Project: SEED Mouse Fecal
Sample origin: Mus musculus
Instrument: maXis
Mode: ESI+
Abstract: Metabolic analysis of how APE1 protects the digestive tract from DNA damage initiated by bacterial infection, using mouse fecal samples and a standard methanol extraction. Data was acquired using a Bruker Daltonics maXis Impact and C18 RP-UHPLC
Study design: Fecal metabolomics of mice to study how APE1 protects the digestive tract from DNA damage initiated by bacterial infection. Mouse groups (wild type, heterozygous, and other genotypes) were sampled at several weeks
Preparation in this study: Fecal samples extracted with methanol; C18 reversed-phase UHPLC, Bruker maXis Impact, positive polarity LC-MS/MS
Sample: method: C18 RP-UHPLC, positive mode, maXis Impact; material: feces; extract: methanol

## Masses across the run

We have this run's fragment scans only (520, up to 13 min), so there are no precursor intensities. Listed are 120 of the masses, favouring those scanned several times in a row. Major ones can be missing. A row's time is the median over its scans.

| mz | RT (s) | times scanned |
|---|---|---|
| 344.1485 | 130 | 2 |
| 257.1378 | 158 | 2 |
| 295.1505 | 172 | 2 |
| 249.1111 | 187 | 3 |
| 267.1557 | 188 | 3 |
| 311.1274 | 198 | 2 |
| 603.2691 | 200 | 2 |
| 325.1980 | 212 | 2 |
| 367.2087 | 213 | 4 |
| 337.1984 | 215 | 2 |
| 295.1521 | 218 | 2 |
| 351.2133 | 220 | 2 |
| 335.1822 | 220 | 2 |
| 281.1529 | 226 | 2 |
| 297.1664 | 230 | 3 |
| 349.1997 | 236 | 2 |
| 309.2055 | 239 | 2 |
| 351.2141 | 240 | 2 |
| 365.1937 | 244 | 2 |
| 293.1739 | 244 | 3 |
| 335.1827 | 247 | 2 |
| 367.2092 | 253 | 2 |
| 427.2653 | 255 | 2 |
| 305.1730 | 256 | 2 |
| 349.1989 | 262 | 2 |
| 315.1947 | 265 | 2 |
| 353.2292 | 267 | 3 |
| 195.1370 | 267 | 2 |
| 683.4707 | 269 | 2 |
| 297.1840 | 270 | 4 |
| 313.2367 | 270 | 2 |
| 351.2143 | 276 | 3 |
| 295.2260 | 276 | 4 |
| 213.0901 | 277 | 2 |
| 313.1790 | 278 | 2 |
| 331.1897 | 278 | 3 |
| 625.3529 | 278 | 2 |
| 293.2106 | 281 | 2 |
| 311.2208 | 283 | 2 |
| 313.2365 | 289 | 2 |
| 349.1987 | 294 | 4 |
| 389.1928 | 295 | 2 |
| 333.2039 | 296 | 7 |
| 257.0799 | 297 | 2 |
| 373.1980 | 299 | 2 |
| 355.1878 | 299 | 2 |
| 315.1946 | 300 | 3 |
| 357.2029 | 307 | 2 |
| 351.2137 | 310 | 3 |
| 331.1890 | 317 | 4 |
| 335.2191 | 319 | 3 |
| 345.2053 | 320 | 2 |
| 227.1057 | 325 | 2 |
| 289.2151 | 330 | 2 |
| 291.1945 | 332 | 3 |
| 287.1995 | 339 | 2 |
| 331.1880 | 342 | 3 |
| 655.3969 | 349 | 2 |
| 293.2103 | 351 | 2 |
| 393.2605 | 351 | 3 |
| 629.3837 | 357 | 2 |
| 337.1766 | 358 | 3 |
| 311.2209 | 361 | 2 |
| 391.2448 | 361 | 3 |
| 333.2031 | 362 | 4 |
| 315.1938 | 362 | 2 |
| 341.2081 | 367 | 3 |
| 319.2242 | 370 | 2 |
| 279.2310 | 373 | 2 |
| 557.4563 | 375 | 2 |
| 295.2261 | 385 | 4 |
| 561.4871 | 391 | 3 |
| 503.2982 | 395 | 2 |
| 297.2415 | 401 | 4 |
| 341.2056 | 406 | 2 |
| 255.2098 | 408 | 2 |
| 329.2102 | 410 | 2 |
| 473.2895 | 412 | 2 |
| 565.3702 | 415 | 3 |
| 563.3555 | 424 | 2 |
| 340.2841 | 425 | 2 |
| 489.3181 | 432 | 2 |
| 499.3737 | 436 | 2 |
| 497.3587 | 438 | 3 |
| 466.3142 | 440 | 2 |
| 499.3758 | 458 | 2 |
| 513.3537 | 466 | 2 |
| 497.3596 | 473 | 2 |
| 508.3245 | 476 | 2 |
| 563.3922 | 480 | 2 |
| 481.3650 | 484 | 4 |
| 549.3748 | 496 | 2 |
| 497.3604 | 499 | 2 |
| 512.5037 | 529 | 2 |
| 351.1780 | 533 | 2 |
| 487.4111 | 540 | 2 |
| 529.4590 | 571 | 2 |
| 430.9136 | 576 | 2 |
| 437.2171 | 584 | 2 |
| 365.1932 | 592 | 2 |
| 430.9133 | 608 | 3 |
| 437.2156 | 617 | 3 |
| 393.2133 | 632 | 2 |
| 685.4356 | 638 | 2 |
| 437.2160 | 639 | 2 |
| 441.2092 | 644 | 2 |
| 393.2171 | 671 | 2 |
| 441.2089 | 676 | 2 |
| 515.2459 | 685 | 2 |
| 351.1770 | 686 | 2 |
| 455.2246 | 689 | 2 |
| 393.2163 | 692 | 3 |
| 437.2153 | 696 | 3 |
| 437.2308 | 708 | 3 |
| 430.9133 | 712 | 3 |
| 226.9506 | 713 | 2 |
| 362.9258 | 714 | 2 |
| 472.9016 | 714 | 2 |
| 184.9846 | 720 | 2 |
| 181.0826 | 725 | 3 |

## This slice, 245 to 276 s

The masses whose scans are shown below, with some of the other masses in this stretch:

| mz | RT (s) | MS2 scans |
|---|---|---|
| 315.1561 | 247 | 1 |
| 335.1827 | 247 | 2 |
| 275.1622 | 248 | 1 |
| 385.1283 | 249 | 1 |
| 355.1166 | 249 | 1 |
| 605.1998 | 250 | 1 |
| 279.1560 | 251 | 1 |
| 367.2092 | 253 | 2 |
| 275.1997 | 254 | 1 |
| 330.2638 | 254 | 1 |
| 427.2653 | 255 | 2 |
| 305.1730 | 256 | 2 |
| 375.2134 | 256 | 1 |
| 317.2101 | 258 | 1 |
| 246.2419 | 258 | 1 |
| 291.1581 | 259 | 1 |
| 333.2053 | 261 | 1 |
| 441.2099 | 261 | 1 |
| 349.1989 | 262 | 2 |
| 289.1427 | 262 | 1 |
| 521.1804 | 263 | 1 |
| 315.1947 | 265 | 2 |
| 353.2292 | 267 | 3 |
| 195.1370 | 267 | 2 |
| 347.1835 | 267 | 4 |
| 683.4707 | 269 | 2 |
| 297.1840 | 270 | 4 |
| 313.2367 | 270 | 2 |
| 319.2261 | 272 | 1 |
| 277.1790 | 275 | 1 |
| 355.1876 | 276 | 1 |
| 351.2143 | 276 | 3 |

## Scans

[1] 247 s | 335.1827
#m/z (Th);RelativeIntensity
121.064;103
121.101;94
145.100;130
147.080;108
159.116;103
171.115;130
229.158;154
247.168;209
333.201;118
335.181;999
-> Tentatively Arteether, CCOC1OC2OC3(C)CCC4C(C)CCC(C1C)C24OO3 (C17H28O5, [M+Na]+).
Candidates for C17H28O5 [M+Na]+, with the chance of each:
- Arteether, CCOC1OC2OC3(C)CCC4C(C)CCC(C1C)C24OO3 56%
- none of these 44%
Peaks:
- 121.064 = C8H9O+
- 147.080 = C10H11O+
- 159.116 = C12H15+
- 171.115 = C13H15+
- 229.158 = C16H21O+
- 247.168 = C16H23O2+
- 335.181 = C17H28NaO5+ precursor

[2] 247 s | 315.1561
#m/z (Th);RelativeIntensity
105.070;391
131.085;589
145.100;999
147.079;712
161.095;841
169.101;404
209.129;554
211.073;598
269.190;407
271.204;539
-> Tentative composition C17H24NaO4+.
Peaks:
- 105.070 = C8H9+
- 131.085 = C10H11+
- 147.079 = C10H11O+
- 161.095 = C11H13O+
- 169.101 = C13H13+

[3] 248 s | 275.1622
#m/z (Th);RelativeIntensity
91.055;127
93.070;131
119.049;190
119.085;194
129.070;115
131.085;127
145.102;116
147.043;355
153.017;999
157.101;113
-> Tentative composition C17H23O3+. This ion alone may not settle the call.
Peaks:
- 93.070 = C7H9+
- 119.049 = C8H7O+
- 119.085 = C9H11+
- 129.070 = C10H9+
- 131.085 = C10H11+
- 147.043 = C9H7O2+

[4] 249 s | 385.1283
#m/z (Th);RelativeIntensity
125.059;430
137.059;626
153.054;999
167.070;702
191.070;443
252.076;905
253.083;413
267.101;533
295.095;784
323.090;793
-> Reads as calcium adduct ion (CaC18H26O5Na+).

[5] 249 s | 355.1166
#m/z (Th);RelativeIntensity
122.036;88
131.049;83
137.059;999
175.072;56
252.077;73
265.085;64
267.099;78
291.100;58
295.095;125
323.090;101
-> Likely formula C20H18O6 ([M+H]+, ion C20H19O6+).
Candidates for C20H18O6 [M+H]+, with the chance of each:
- 4'-O-Demethylsuchilactone, COc1cc(CC2COC(=O)C2=Cc2ccc3c(c2)OCO3)ccc1O 24%
- COc1cc(C=C(C=O)C(C=O)=Cc2ccc(O)c(OC)c2)ccc1O 4%
- none of these 72%
Peaks:
- 131.049 = C9H7O+
- 137.059 = C8H9O2+
- 265.085 = C17H13O3+ (C3H6O3 lost)
- 267.099 = C17H15O3+ (C3H4O3 lost)
- 291.100 = C19H15O3+ (CH2O2 + H2O lost)
- 295.095 = C18H15O4+ (C2H4O2 lost)
- 323.090 = C19H15O5+ (CH4O lost)

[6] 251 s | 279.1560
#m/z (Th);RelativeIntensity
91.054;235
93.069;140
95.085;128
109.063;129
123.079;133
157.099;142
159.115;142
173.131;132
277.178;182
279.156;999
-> Low-mass fragments fit 173.131 C13H17+, 159.115 C12H15+, 95.085 C7H11+, 93.069 C7H9+.

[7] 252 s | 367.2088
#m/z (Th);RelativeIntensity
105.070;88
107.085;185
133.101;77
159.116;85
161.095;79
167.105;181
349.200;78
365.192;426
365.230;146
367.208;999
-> Tentative composition C20H31O6+. This scan alone may not settle the call.

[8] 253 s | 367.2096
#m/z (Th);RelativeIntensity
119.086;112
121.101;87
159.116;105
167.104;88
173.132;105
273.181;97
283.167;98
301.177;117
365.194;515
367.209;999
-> Tentative composition C20H31O6+.

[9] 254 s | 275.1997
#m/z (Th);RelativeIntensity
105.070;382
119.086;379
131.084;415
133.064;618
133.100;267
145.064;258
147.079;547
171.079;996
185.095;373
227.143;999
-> Low-mass fragments fit 131.084 C10H11+.

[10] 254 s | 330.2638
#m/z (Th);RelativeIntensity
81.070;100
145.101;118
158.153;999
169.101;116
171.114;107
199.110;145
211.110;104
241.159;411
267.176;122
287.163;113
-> Low-mass fragments fit 158.153 C9H20NO+.

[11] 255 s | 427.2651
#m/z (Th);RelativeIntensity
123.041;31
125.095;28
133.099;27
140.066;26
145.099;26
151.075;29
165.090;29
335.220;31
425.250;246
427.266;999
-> Formula candidates: C21H40NaO7+, score 0.13. Low-mass fragments fit 151.075 C9H11O2+, 125.095 C8H13O+.

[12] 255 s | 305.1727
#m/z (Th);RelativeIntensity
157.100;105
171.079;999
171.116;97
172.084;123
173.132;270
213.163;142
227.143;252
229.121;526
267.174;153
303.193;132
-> Formula candidates: C18H25O4+, score 0.28. Low-mass fragments fit 173.132 C13H17+, 171.116 C13H15+, 157.100 C12H13+.

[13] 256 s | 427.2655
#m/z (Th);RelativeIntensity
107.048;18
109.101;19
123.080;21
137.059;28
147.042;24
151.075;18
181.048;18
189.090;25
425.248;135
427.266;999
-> Low-mass fragments fit 151.075 C9H11O2+, 137.059 C8H9O2+, 123.080 C8H11O+, 109.101 C8H13+, 107.048 C7H7O+.

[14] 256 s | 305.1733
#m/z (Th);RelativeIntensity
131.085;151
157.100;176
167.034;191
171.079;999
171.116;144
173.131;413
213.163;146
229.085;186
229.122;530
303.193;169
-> Precursor loses C5H8O4 to 173.131. Low-mass fragments fit 173.131 C13H17+, 171.116 C13H15+, 157.100 C12H13+, 131.085 C10H11+.

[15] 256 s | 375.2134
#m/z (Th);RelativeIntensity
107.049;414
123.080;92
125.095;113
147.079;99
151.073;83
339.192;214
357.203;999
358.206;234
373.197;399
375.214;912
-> Composition C20H32NaO5+; not identified further.

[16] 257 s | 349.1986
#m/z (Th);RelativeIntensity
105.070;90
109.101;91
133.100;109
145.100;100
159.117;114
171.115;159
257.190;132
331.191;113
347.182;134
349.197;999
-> Tentative composition C20H29O5+.
Peaks:
- 105.070 = C8H9+
- 109.101 = C8H13+
- 159.117 = C12H15+
- 171.115 = C13H15+
- 349.197 = C20H29O5+ precursor

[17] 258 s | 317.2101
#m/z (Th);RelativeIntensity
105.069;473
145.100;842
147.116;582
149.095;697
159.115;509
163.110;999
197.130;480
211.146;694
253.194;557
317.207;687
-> Composition C20H29O3+; not identified further. Class: Prenol lipids.
Peaks:
- 105.069 = C8H9+
- 147.116 = C11H15+
- 149.095 = C10H13O+
- 159.115 = C12H15+
- 163.110 = C11H15O+
- 253.194 = C19H25+ (CH2O2 + H2O lost)
- 317.207 = C20H29O3+ precursor

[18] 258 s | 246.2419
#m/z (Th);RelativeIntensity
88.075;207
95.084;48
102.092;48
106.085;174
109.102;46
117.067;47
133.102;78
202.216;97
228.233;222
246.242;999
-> Tentative composition C14H32NO2+. This spectrum alone may not be enough to confirm it.

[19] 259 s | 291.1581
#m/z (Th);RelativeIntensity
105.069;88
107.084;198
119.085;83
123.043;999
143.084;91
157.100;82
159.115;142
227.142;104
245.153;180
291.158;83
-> Composition C17H23O4+; not identified further.
Peaks:
- 105.069 = C8H9+
- 107.084 = C8H11+
- 119.085 = C9H11+
- 143.084 = C11H11+
- 157.100 = C12H13+
- 159.115 = C12H15+
- 227.142 = C16H19O+ (CH2O2 + H2O lost)
- 245.153 = C16H21O2+ (CH2O2 lost)
- 291.158 = C17H23O4+ precursor

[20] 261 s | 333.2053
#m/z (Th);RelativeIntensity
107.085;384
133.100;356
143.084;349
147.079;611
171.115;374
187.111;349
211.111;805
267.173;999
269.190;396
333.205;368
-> Likely formula C20H28O4 ([M+H]+, ion C20H29O4+).
Peaks:
- 107.085 = C8H11+
- 143.084 = C11H11+
- 147.079 = C10H11O+
- 187.111 = C13H15O+
- 267.173 = C19H23O+
- 333.205 = C20H29O4+ precursor

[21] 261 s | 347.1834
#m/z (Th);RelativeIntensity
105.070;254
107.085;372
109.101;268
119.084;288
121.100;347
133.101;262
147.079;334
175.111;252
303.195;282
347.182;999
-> Composition C20H27O5+; not identified further. This scan alone may not settle the call.
Peaks:
- 105.070 = C8H9+
- 107.085 = C8H11+
- 109.101 = C8H13+
- 119.084 = C9H11+
- 147.079 = C10H11O+
- 175.111 = C12H15O+
- 303.195 = C19H27O3+ (CO2 lost)
- 347.182 = C20H27O5+ precursor

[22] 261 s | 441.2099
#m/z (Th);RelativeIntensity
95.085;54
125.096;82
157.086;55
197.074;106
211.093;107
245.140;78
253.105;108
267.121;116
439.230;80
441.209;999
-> Low-mass fragments fit 95.085 C7H11+.

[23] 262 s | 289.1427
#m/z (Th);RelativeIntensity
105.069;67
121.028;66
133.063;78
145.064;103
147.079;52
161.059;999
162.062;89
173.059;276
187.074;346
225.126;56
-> Composition C17H21O4+; not identified further.
Peaks:
- 105.069 = C8H9+
- 121.028 = C7H5O2+
- 145.064 = C10H9O+
- 147.079 = C10H11O+
- 161.059 = C10H9O2+
- 173.059 = C11H9O2+
- 187.074 = C12H11O2+
- 225.126 = C16H17O+ (CH2O2 + H2O lost)

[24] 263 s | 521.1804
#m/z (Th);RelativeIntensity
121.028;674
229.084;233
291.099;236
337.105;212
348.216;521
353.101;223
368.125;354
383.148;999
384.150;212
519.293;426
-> Composition C29H29O9+; not identified further.
Peaks:
- 121.028 = C7H5O2+
- 229.084 = C14H13O3+
- 291.099 = C19H15O3+
- 337.105 = C20H17O5+
- 383.148 = C22H23O6+

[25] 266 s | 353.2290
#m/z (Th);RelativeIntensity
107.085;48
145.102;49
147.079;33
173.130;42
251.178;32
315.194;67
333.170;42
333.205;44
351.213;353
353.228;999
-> Low-mass fragments fit 107.085 C8H11+.

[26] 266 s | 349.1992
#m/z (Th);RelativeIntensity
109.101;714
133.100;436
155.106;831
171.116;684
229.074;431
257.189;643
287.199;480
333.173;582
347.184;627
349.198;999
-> Tentative composition C20H29O5+. This scan alone may not settle the call.
Peaks:
- 109.101 = C8H13+
- 155.106 = C9H15O2+
- 171.116 = C13H15+
- 257.189 = C18H25O+ (C2H4O4 lost)
- 287.199 = C19H27O2+ (CH2O3 lost)
- 349.198 = C20H29O5+ precursor

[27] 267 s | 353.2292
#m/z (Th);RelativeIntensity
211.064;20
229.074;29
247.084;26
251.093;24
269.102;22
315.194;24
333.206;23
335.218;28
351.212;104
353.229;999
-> Precursor loses H2O to 335.218.

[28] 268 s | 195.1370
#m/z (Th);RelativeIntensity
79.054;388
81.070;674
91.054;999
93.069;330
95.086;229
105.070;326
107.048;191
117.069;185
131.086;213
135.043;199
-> Composition C12H19O2+; not identified further.
Peaks:
- 79.054 = C6H7+
- 81.070 = C6H9+
- 91.054 = C7H7+
- 93.069 = C7H9+
- 105.070 = C8H9+ (C4H10O2 lost)
- 107.048 = C7H7O+ (C5H12O lost)
- 117.069 = C9H9+
- 131.086 = C10H11+

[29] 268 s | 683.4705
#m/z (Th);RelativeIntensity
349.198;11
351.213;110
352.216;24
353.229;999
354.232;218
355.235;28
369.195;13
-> Tentative composition C36H68NaO10+.

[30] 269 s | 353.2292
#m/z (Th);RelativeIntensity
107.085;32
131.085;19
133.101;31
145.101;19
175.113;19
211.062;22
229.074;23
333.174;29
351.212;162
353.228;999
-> Low-mass fragments fit 107.085 C8H11+.

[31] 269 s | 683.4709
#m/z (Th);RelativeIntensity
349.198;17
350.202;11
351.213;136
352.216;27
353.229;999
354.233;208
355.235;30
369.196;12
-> Tentative composition C36H68NaO10+.

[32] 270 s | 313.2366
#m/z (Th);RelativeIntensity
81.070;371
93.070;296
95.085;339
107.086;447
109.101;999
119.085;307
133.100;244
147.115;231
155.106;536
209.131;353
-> Tentatively the lipid FA 18:2;O2 (C18H32O4, [M+H]+).
Peaks:
- 81.070 = C6H9+
- 93.070 = C7H9+
- 95.085 = C7H11+
- 107.086 = C8H11+
- 109.101 = C8H13+
- 119.085 = C9H11+
- 155.106 = C9H15O2+

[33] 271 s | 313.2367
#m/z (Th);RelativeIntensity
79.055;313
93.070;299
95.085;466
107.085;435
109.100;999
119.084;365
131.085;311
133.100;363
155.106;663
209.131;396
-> Tentatively the lipid FA 18:2;O2 (C18H32O4, [M+H]+).
Peaks:
- 79.055 = C6H7+
- 93.070 = C7H9+
- 95.085 = C7H11+
- 107.085 = C8H11+
- 109.100 = C8H13+
- 119.084 = C9H11+
- 131.085 = C10H11+
- 155.106 = C9H15O2+

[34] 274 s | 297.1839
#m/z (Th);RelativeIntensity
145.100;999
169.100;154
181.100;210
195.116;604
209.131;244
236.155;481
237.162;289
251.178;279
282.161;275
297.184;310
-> Composition C20H25O2+; not identified further.
Peaks:
- 169.100 = C13H13+
- 181.100 = C14H13+
- 195.116 = C15H15+
- 209.131 = C16H17+ (C4H8O2 lost)
- 236.155 = C18H20+•
- 237.162 = C18H21+ (C2H4O2 lost)
- 251.178 = C19H23+ (CH2O2 lost)
- 282.161 = C19H22O2+•
- 297.184 = C20H25O2+ precursor

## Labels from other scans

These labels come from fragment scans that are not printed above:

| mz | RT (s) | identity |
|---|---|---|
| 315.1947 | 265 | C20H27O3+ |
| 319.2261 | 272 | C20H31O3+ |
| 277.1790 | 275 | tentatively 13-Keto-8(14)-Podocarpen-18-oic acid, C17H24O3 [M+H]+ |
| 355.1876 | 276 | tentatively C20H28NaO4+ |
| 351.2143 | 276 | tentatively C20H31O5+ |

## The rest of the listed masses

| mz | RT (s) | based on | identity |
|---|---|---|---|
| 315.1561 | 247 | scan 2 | tentatively C17H24NaO4+ |
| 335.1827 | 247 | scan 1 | tentatively Arteether, C17H28O5 [M+Na]+ |
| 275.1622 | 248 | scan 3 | tentatively C17H23O3+ |
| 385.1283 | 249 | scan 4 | probably a calcium adduct ion |
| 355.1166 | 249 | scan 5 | probably C20H18O6 [M+H]+ |
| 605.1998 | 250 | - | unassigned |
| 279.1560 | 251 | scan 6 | unassigned |
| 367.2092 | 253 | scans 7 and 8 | tentatively C20H31O6+ |
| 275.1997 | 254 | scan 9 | unassigned |
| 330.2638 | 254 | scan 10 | unassigned |
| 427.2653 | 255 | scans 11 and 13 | unassigned |
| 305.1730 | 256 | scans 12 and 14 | unassigned |
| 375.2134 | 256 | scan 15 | probably C20H32NaO5+ |
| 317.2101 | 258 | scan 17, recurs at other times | C20H29O3+ (perhaps background, or a peak's tail) |
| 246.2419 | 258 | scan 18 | tentatively C14H32NO2+ |
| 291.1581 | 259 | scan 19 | C17H23O4+ |
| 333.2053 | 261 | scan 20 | probably C20H28O4 [M+H]+ |
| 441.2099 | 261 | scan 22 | unassigned |
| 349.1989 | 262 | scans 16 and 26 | tentatively C20H29O5+ |
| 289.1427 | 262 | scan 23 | C17H21O4+ |
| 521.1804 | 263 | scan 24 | C29H29O9+ |
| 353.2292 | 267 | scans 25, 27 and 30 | unassigned |
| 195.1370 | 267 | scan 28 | C12H19O2+ |
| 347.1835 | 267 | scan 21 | probably C20H27O5+ |
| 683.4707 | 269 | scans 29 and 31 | tentatively C36H68NaO10+ |
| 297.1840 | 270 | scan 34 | C20H25O2+ |
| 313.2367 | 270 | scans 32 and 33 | tentatively FA 18:2;O2, C18H32O4 [M+H]+ |